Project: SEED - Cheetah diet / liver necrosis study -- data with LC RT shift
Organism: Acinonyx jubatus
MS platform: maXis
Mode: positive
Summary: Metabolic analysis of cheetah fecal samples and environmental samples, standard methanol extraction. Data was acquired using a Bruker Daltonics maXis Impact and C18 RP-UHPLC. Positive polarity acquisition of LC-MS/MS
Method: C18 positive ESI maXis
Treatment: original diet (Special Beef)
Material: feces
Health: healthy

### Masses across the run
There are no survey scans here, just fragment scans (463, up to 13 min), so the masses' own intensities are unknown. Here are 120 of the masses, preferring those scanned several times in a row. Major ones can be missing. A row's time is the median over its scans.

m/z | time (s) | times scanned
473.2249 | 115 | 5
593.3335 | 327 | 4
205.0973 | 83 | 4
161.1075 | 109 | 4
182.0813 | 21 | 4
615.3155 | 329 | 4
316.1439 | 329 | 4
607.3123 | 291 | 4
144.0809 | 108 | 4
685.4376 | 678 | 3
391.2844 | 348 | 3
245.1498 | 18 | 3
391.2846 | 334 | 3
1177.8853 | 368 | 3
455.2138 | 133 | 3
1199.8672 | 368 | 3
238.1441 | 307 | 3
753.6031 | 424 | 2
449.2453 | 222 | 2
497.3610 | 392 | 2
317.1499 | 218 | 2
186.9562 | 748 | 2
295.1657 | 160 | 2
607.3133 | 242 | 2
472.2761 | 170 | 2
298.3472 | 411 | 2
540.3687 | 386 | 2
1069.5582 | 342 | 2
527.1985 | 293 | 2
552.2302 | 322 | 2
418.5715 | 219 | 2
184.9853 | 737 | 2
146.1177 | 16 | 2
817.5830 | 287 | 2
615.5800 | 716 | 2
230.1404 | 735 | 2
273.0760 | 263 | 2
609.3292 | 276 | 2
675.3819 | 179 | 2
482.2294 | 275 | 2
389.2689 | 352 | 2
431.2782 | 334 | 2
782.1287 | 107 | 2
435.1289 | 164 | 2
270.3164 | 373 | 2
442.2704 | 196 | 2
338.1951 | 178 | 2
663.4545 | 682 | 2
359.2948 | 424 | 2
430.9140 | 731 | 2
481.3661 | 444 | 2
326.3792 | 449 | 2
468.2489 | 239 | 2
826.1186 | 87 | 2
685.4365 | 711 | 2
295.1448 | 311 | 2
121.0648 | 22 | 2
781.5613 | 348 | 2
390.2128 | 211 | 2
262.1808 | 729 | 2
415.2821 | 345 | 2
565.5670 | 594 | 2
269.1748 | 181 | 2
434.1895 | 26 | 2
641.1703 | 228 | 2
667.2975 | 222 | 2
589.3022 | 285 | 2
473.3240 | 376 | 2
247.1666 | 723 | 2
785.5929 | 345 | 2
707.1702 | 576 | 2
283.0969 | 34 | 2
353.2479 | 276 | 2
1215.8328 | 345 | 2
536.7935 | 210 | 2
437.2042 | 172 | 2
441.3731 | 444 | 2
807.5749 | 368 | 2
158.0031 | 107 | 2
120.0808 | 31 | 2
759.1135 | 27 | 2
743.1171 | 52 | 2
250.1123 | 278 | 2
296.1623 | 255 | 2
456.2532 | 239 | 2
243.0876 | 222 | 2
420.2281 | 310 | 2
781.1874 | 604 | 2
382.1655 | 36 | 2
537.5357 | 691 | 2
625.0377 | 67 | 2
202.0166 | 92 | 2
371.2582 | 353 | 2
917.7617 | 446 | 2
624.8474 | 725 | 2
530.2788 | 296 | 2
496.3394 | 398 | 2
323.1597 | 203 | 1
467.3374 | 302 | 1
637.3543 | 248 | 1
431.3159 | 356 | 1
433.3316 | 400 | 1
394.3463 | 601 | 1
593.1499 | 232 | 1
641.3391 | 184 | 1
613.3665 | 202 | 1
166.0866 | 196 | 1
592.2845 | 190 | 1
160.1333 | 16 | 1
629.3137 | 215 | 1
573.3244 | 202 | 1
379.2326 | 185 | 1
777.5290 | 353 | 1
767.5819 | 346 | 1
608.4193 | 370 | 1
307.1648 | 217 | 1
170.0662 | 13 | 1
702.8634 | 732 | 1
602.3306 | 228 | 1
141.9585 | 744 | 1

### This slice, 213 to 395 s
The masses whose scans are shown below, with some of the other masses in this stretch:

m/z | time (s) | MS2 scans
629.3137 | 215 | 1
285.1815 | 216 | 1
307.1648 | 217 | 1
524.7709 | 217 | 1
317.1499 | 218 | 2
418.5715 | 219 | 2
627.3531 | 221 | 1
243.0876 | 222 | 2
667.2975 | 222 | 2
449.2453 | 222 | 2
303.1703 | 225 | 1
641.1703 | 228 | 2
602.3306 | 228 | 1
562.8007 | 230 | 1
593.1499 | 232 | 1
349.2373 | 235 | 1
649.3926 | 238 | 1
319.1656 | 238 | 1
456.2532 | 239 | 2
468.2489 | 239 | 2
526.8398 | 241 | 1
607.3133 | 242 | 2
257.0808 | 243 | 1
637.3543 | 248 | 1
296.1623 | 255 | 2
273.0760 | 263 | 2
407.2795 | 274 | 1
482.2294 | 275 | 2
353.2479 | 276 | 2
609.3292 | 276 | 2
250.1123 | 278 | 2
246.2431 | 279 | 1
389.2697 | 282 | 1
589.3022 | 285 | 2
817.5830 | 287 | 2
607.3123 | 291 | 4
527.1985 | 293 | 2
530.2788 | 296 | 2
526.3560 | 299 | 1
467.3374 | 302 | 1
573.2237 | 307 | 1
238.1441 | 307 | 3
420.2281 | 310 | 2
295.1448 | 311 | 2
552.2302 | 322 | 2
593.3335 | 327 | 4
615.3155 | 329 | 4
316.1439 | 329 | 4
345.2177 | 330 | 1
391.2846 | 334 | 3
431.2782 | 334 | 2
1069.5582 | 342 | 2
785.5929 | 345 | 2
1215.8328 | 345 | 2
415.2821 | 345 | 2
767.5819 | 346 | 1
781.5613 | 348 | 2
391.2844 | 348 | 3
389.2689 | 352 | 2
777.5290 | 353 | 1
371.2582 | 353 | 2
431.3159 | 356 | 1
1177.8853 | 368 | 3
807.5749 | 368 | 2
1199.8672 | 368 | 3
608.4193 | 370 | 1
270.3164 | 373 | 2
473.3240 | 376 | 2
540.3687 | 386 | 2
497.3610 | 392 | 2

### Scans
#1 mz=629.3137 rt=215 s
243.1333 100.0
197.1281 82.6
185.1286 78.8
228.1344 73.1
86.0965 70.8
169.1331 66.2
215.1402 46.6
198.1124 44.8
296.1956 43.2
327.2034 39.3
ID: Ion C27H45N6O11+, likely [M+H]+ of C27H44N6O11; structure open. This scan alone may not settle the call. Estimated probability 0.90.
Assigned peaks:
86.0965 C5H12N+
169.1331 C9H17N2O+
185.1286 C9H17N2O2+
197.1281 C10H17N2O2+
198.1124 C10H16NO3+
228.1344 C10H18N3O3+
243.1333 C11H19N2O4+
296.1956 C13H24N6O2+•
327.2034 C15H27N4O4+

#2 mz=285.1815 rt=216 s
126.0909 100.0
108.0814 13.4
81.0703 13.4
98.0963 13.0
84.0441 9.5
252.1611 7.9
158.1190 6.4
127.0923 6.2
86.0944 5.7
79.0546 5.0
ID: Ion C14H25N2O4+, likely [M+H]+ of C14H24N2O4; structure open. Estimated probability 0.80. Likely class: Carboxylic acids and derivatives.
Assigned peaks:
79.0546 C6H7+
81.0703 C6H9+
84.0441 C4H6NO+
98.0963 C6H12N+
108.0814 C7H10N+
126.0909 C7H12NO+

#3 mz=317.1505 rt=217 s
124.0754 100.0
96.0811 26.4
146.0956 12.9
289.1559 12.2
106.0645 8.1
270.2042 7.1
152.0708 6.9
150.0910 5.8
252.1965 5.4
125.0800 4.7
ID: Ion C17H21N2O4+, likely [M+H]+ of C17H20N2O4; structure open. Estimated probability 0.90. Likely class: Carboxylic acids and derivatives.
Assigned peaks:
96.0811 C6H10N+
106.0645 C7H8N+
124.0754 C7H10NO+
146.0956 C10H12N+
150.0910 C9H12NO+
152.0708 C8H10NO2+

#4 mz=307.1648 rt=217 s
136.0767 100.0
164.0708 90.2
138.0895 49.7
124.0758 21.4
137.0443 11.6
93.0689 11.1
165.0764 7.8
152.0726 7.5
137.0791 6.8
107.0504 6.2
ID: Best ion formula, uncertain: C16H23N2O4+. This scan alone may not settle the call. Estimated probability 0.56.
Assigned peaks:
124.0758 C7H10NO+
136.0767 C8H10NO+
164.0708 C9H10NO2+

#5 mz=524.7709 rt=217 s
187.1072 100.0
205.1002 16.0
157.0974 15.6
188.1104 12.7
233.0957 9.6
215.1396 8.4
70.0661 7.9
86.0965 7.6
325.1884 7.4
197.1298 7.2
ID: By mass alone: 157.0974 C7H13N2O2+, 86.0965 C5H12N+.

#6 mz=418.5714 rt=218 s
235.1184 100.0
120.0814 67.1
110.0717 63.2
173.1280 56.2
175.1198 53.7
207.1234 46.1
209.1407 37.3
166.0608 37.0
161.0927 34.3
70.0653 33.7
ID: By mass alone: 166.0608 C7H8N3O2+, 161.0927 C6H13N2O3+, 120.0814 C8H10N+, 110.0717 C5H8N3+, 70.0653 C4H8N+. Commonly read as 120.0814 (phenylalanine immonium), 110.0717 (histidine immonium), 70.0653 (proline immonium), though other structures fit.

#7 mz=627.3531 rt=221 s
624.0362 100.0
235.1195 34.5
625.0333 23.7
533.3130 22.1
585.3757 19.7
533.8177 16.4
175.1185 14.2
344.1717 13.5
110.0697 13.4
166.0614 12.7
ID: Unassigned.

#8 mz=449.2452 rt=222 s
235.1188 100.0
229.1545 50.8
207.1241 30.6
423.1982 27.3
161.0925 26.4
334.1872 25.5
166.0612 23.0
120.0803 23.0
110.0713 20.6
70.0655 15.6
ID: Reads as magnesium adduct ion (MgC17H37N4O8+). Estimated probability 0.81.

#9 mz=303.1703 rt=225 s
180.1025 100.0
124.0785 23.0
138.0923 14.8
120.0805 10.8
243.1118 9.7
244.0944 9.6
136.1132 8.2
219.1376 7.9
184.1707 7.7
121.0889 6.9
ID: Best ion formula, uncertain: C17H23N2O3+. Estimated probability 0.53.
Assigned peaks:
120.0805 C8H10N+
138.0923 C8H12NO+
180.1025 C10H14NO2+
219.1376 C14H19O2+ (loss of C3H4N2O)

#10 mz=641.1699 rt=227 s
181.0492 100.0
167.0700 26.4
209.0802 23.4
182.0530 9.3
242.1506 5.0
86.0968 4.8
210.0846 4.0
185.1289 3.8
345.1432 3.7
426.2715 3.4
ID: Ion C28H33O17+, likely [M+H]+ of C28H32O17; structure open. Another ion of the same compound would help confirm this. Estimated probability 0.78.
Assigned peaks:
167.0700 C9H11O3+
181.0492 C9H9O4+
209.0802 C11H13O4+

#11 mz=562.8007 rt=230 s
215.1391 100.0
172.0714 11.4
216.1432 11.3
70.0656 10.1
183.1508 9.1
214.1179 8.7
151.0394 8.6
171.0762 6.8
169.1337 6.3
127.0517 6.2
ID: By mass alone: 172.0714 C6H10N3O3+, 171.0762 C7H11N2O3+, 169.1337 C9H17N2O+, 70.0656 C4H8N+.

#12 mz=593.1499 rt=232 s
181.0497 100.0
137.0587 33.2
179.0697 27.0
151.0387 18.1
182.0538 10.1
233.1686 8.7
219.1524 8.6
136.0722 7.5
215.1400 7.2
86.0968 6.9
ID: Best ion formula, uncertain: C27H29O15+. This scan alone may not settle the call. Estimated probability 0.82.
Assigned peaks:
151.0387 C8H7O3+
179.0697 C10H11O3+
181.0497 C9H9O4+

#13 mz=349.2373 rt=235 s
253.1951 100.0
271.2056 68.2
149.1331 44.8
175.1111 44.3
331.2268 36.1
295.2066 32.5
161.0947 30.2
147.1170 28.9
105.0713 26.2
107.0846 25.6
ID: Ion C21H33O4+, likely [M+H]+ of C21H32O4; structure open. Estimated probability 0.80.
Assigned peaks:
147.1170 C11H15+
149.1331 C11H17+
175.1111 C12H15O+
253.1951 C19H25+
271.2056 C19H27O+ (loss of C2H6O3)
295.2066 C21H27O+ (loss of 3 H2O)
331.2268 C21H31O3+ (loss of H2O)
Possible structures for C21H32O4 [M+H]+ (probability):
CC(=O)C1(O)CCC2C3CCC4CC(O)CCC4(C)C3C(=O)CC21C (44%)
Alfadolone, CC12CC(=O)C3C(CCC4CC(O)CCC43C)C1CCC2C(=O)CO (30%)
CC(=O)C1(O)CCC2C3CC(=O)C4CC(O)CCC4(C)C3CCC21C (6%)
something else (20%)

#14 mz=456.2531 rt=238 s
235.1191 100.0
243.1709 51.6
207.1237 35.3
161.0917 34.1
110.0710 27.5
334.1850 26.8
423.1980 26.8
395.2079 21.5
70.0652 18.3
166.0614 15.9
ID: By mass alone: 161.0917 C6H13N2O3+, 110.0710 C5H8N3+, 70.0652 C4H8N+. Commonly read as 110.0710 (histidine immonium), 70.0652 (proline immonium), though other structures fit.

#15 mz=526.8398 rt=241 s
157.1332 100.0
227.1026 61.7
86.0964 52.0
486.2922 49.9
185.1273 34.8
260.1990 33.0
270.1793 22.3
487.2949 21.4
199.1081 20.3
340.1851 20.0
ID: By mass alone: 157.1332 C8H17N2O+, 86.0964 C5H12N+. Commonly read as 86.0964 (leucine or isoleucine immonium), though other structures fit.

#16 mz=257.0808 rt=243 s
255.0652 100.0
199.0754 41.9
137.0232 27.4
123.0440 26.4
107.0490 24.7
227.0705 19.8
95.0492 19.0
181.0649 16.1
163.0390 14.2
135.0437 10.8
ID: Likely Dihydrodaidzein, O=C1c2ccc(O)cc2OCC1c1ccc(O)cc1 (C15H12O4, [M+H]+). Estimated probability 0.78. Likely class: Isoflavonoids.
Assigned peaks:
95.0492 C6H7O+ from *c1ccc(O)cc1
107.0490 C7H7O+
123.0440 C7H7O2+
135.0437 C8H7O2+
137.0232 C7H5O3+
163.0390 C9H7O3+ from *C1COc2cc(O)ccc2C1=O
181.0649 C13H9O+ (loss of C2H4O3)
199.0754 C13H11O2+ (loss of C2H2O2)
227.0705 C14H11O3+ (loss of CH2O)
Possible structures for C15H12O4 [M+H]+ (probability):
Dihydrodaidzein, O=C1c2ccc(O)cc2OCC1c1ccc(O)cc1 (78%)
isoliquiritigenin, O=C(C=Cc1ccc(O)cc1)c1ccc(O)cc1O (4%)
5-hydroxy-3-(4-hydroxyphenyl)-2,3-dihydrochromen-4-one, O=C1c2c(O)cccc2OCC1c1ccc(O)cc1 (3%)
something else (15%)

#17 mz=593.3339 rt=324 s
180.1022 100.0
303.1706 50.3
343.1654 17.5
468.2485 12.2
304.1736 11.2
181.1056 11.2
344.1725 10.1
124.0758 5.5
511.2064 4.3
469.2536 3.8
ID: [M+H]+ of C33H44N4O6; best candidate, uncertain: Urobilinogen, CCC1=C(C)C(Cc2[nH]c(Cc3[nH]c(CC4NC(=O)C(C)=C4CC)c(C)c3CCC(=O)O)c(CCC(=O)O)c2C)NC1=O. Estimated probability 0.68.
Assigned peaks:
124.0758 C7H10NO+
180.1022 C10H14NO2+
303.1706 C17H23N2O3+
343.1654 C19H23N2O4+
344.1725 C19H24N2O4+•
468.2485 C26H34N3O5+
Possible structures for C33H44N4O6 [M+H]+ (probability):
Urobilinogen, CCC1=C(C)C(Cc2[nH]c(Cc3[nH]c(CC4NC(=O)C(C)=C4CC)c(C)c3CCC(=O)O)c(CCC(=O)O)c2C)NC1=O (68%)
CCC1=C(C)C(Cc2[nH]c(Cc3[nH]c(CC4NC(=O)C(CC)=C4C)c(C)c3CCC(=O)O)c(CCC(=O)O)c2C)NC1=O (6%)
something else (26%)

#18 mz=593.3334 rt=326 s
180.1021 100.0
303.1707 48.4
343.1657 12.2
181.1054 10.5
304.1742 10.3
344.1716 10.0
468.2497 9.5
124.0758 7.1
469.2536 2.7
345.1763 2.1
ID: [M+H]+ of C33H44N4O6; best candidate, uncertain: Urobilinogen, CCC1=C(C)C(Cc2[nH]c(Cc3[nH]c(CC4NC(=O)C(C)=C4CC)c(C)c3CCC(=O)O)c(CCC(=O)O)c2C)NC1=O. Estimated probability 0.69. Likely class: Tetrapyrroles and derivatives.
Assigned peaks:
124.0758 C7H10NO+
180.1021 C10H14NO2+
303.1707 C17H23N2O3+
343.1657 C19H23N2O4+
468.2497 C26H34N3O5+
Possible structures for C33H44N4O6 [M+H]+ (probability):
Urobilinogen, CCC1=C(C)C(Cc2[nH]c(Cc3[nH]c(CC4NC(=O)C(C)=C4CC)c(C)c3CCC(=O)O)c(CCC(=O)O)c2C)NC1=O (69%)
CCC1=C(C)C(Cc2[nH]c(Cc3[nH]c(CC4NC(=O)C(CC)=C4C)c(C)c3CCC(=O)O)c(CCC(=O)O)c2C)NC1=O (6%)
something else (25%)

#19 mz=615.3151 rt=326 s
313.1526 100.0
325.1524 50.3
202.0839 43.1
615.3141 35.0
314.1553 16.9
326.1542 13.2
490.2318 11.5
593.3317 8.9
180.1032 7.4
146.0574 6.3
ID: Elutes with scan 17, and together they fit one molecule, C33H44N4O6, as [M+H]+ there and [M+Na]+ here. Likely Urobilinogen, CCC1=C(C)C(Cc2[nH]c(Cc3[nH]c(CC4NC(=O)C(C)=C4CC)c(C)c3CCC(=O)O)c(CCC(=O)O)c2C)NC1=O (C33H44N4O6, [M+Na]+). Estimated probability 0.71. Likely class: Tetrapyrroles and derivatives.
Assigned peaks:
146.0574 C7H9NNaO+
202.0839 C10H13NNaO2+
313.1526 C16H22N2NaO3+
325.1524 C17H22N2NaO3+
490.2318 C26H33N3NaO5+
615.3141 C33H44N4NaO6+ precursor
Possible structures for C33H44N4O6 [M+Na]+ (probability):
Urobilinogen, CCC1=C(C)C(Cc2[nH]c(Cc3[nH]c(CC4NC(=O)C(C)=C4CC)c(C)c3CCC(=O)O)c(CCC(=O)O)c2C)NC1=O (71%)
CCC1=C(C)C(Cc2[nH]c(Cc3[nH]c(CC4NC(=O)C(CC)=C4C)c(C)c3CCC(=O)O)c(CCC(=O)O)c2C)NC1=O (8%)
something else (21%)

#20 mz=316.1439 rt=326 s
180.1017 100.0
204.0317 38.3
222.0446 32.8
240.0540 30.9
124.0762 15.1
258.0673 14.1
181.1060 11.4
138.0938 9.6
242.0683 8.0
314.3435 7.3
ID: Reads as calcium adduct ion (CaC13H26NO5+). Estimated probability 0.51.

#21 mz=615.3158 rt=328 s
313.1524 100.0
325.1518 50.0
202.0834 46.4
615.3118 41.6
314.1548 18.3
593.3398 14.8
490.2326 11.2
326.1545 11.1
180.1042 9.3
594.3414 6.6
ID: Elutes with scan 17, and the two masses fit one molecule, C33H44N4O6, as [M+H]+ there and [M+Na]+ here. Likely Urobilinogen, CCC1=C(C)C(Cc2[nH]c(Cc3[nH]c(CC4NC(=O)C(C)=C4CC)c(C)c3CCC(=O)O)c(CCC(=O)O)c2C)NC1=O (C33H44N4O6, [M+Na]+). Estimated probability 0.70. Likely class: Tetrapyrroles and derivatives.
Assigned peaks:
202.0834 C10H13NNaO2+
313.1524 C16H22N2NaO3+
615.3118 C33H44N4NaO6+ precursor
Possible structures for C33H44N4O6 [M+Na]+ (probability):
Urobilinogen, CCC1=C(C)C(Cc2[nH]c(Cc3[nH]c(CC4NC(=O)C(C)=C4CC)c(C)c3CCC(=O)O)c(CCC(=O)O)c2C)NC1=O (70%)
CCC1=C(C)C(Cc2[nH]c(Cc3[nH]c(CC4NC(=O)C(CC)=C4C)c(C)c3CCC(=O)O)c(CCC(=O)O)c2C)NC1=O (8%)
something else (22%)

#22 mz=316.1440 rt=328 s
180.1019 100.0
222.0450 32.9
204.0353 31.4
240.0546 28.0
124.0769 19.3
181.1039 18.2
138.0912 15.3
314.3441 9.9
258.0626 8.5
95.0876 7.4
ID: Reads as calcium adduct ion (CaC13H26NO5+). Estimated probability 0.51.

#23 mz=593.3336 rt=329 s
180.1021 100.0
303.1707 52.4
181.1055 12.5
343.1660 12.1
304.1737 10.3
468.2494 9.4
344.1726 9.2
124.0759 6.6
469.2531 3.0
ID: Appears at about the same time as scan 19, and together they fit one molecule, C33H44N4O6, as [M+Na]+ there and [M+H]+ here. [M+H]+ of C33H44N4O6; best candidate, uncertain: Urobilinogen, CCC1=C(C)C(Cc2[nH]c(Cc3[nH]c(CC4NC(=O)C(C)=C4CC)c(C)c3CCC(=O)O)c(CCC(=O)O)c2C)NC1=O. Estimated probability 0.65. Likely class: Tetrapyrroles and derivatives.
Assigned peaks:
124.0759 C7H10NO+
180.1021 C10H14NO2+
303.1707 C17H23N2O3+
343.1660 C19H23N2O4+
468.2494 C26H34N3O5+
Possible structures for C33H44N4O6 [M+H]+ (probability):
Urobilinogen, CCC1=C(C)C(Cc2[nH]c(Cc3[nH]c(CC4NC(=O)C(C)=C4CC)c(C)c3CCC(=O)O)c(CCC(=O)O)c2C)NC1=O (65%)
CCC1=C(C)C(Cc2[nH]c(Cc3[nH]c(CC4NC(=O)C(CC)=C4C)c(C)c3CCC(=O)O)c(CCC(=O)O)c2C)NC1=O (6%)
something else (29%)

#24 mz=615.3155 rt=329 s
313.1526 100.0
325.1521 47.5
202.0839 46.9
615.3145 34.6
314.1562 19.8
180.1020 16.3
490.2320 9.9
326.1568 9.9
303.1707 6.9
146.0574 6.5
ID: Elutes with scan 17, and together they fit one molecule, C33H44N4O6, as [M+H]+ there and [M+Na]+ here. Likely Urobilinogen, CCC1=C(C)C(Cc2[nH]c(Cc3[nH]c(CC4NC(=O)C(C)=C4CC)c(C)c3CCC(=O)O)c(CCC(=O)O)c2C)NC1=O (C33H44N4O6, [M+Na]+). Estimated probability 0.71. Likely class: Tetrapyrroles and derivatives.
Assigned peaks:
146.0574 C7H9NNaO+
180.1020 C10H14NO2+
202.0839 C10H13NNaO2+
303.1707 C17H23N2O3+
313.1526 C16H22N2NaO3+
325.1521 C17H22N2NaO3+
490.2320 C26H33N3NaO5+
615.3145 C33H44N4NaO6+ precursor
Possible structures for C33H44N4O6 [M+Na]+ (probability):
Urobilinogen, CCC1=C(C)C(Cc2[nH]c(Cc3[nH]c(CC4NC(=O)C(C)=C4CC)c(C)c3CCC(=O)O)c(CCC(=O)O)c2C)NC1=O (71%)
CCC1=C(C)C(Cc2[nH]c(Cc3[nH]c(CC4NC(=O)C(CC)=C4C)c(C)c3CCC(=O)O)c(CCC(=O)O)c2C)NC1=O (8%)
something else (21%)

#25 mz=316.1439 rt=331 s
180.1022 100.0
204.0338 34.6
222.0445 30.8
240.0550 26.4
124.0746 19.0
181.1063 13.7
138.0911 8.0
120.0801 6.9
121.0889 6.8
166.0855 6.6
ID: Reads as calcium adduct ion (CaC13H26NO5+). Estimated probability 0.51.

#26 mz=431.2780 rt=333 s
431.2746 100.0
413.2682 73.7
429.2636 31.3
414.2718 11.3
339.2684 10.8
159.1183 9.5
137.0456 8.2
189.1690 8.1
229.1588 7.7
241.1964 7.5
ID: Best ion formula, uncertain: C24H40NaO5+.

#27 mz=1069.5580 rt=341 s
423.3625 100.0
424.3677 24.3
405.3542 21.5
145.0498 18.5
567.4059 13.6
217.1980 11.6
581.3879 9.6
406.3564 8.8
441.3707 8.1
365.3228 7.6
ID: [M+H]+ of C54H84O21; a weak lead is Soyasaponin bg, CC1=C(O)C(=O)CC(OC2CC(C)(C)CC3C4=CCC5C6(C)CCC(OC7OC(C(=O)O)C(O)C(O)C7OC7OC(CO)C(O)C(O)C7OC7OC(C)C(O)C(O)C7O)C(C)(CO)C6CCC5(C)C4(C)CCC23C)O1 or something close to it. Estimated probability 0.68. Likely class: Prenol lipids. Another ion of the same compound would help confirm this.
Assigned peaks:
145.0498 C6H9O4+
423.3625 C30H47O+

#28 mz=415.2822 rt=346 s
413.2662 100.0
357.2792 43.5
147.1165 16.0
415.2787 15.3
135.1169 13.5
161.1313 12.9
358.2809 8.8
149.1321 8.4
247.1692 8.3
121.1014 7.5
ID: Composition C24H40NaO4+; not identified further.

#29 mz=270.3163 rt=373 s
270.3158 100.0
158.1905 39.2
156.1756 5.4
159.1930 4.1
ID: Likely Dimethyldioctylammonium, CCCCCCCC[N+](C)(C)CCCCCCCC (C18H40N, [M]+). Estimated probability 0.83.
Assigned peaks:
156.1756 C10H22N+
158.1905 C10H24N+
270.3158 C18H40N+ precursor
Possible structures for C18H40N [M]+ (probability):
Dimethyldioctylammonium, CCCCCCCC[N+](C)(C)CCCCCCCC (83%)
something else (17%)

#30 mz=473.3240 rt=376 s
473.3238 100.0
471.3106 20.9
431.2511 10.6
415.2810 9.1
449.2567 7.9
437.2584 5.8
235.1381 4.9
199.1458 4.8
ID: Ion C27H46NaO5+, likely [M+Na]+ of C27H46O5; structure open.

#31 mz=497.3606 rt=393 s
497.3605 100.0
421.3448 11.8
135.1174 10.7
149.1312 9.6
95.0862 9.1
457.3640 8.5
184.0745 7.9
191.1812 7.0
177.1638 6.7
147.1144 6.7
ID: By mass alone: 135.1174 C10H15+.

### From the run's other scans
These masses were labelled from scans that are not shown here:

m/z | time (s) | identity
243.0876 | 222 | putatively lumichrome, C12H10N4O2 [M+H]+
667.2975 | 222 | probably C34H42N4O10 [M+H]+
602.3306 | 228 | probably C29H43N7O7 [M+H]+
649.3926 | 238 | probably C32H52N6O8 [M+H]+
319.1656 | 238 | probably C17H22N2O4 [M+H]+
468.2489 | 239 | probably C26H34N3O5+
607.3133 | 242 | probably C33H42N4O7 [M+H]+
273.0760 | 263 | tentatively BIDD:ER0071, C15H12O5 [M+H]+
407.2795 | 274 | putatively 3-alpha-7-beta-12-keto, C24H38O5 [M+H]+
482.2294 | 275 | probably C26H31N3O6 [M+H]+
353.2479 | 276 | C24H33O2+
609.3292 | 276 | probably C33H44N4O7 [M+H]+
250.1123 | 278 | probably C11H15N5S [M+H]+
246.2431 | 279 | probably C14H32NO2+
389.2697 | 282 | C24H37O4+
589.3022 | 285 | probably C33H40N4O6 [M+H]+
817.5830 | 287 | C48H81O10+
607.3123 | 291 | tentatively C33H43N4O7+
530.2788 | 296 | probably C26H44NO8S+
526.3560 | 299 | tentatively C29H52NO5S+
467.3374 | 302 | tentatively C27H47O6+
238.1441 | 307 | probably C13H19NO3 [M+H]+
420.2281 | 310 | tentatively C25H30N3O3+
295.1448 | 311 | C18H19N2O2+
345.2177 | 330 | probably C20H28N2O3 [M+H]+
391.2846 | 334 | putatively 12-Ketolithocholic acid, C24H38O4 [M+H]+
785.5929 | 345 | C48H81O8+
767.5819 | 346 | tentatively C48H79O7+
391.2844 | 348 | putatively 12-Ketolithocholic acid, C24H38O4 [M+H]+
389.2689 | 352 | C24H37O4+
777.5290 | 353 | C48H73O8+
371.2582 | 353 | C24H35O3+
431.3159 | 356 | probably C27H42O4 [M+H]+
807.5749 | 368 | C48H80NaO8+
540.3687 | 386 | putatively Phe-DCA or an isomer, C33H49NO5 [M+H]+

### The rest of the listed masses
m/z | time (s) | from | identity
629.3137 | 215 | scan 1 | probably C27H44N6O11 [M+H]+
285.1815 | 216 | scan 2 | probably C14H24N2O4 [M+H]+
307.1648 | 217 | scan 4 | tentatively C16H23N2O4+
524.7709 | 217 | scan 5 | no label
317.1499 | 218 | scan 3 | probably C17H20N2O4 [M+H]+
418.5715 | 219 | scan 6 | no label
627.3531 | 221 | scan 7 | no label
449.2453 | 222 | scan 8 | probably a magnesium adduct ion
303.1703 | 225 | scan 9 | tentatively C17H23N2O3+
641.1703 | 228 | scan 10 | probably C28H32O17 [M+H]+
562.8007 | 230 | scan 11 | no label
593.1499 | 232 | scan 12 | tentatively C27H29O15+
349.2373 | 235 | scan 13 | probably C21H32O4 [M+H]+
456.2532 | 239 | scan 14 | no label
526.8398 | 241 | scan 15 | no label
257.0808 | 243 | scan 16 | likely Dihydrodaidzein, C15H12O4 [M+H]+
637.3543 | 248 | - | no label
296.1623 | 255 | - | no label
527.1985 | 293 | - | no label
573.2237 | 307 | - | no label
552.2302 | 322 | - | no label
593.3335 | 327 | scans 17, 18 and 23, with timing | probably [M+H]+ of the molecule that gives 615.3155 (likely Urobilinogen)
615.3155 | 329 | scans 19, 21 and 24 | likely Urobilinogen, C33H44N4O6 [M+Na]+
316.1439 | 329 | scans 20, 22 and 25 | probably a calcium adduct ion
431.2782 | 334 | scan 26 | tentatively C24H40NaO5+
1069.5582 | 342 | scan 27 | tentatively Soyasaponin bg or an isomer, C54H84O21 [M+H]+
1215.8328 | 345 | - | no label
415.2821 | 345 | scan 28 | probably C24H40NaO4+
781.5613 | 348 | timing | probably [2M+H]+ of the molecule that gives 391.2844 (putatively 12-Ketolithocholic acid)
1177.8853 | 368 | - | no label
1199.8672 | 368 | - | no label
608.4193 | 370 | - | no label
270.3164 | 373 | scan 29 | likely Dimethyldioctylammonium, C18H40N [M]+, usually a lab contaminant
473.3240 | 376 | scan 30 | probably C27H46O5 [M+Na]+
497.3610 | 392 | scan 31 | no label

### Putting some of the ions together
- At 329 s, 2 masses probably come from one molecule, likely Urobilinogen (C33H44N4O6): 615.3155 [M+Na]+ and 593.3335 [M+H]+.
- At 348 s, 2 masses probably come from one molecule, putatively 12-Ketolithocholic acid (C24H38O4): 391.2844 [M+H]+ and 781.5613 [2M+H]+.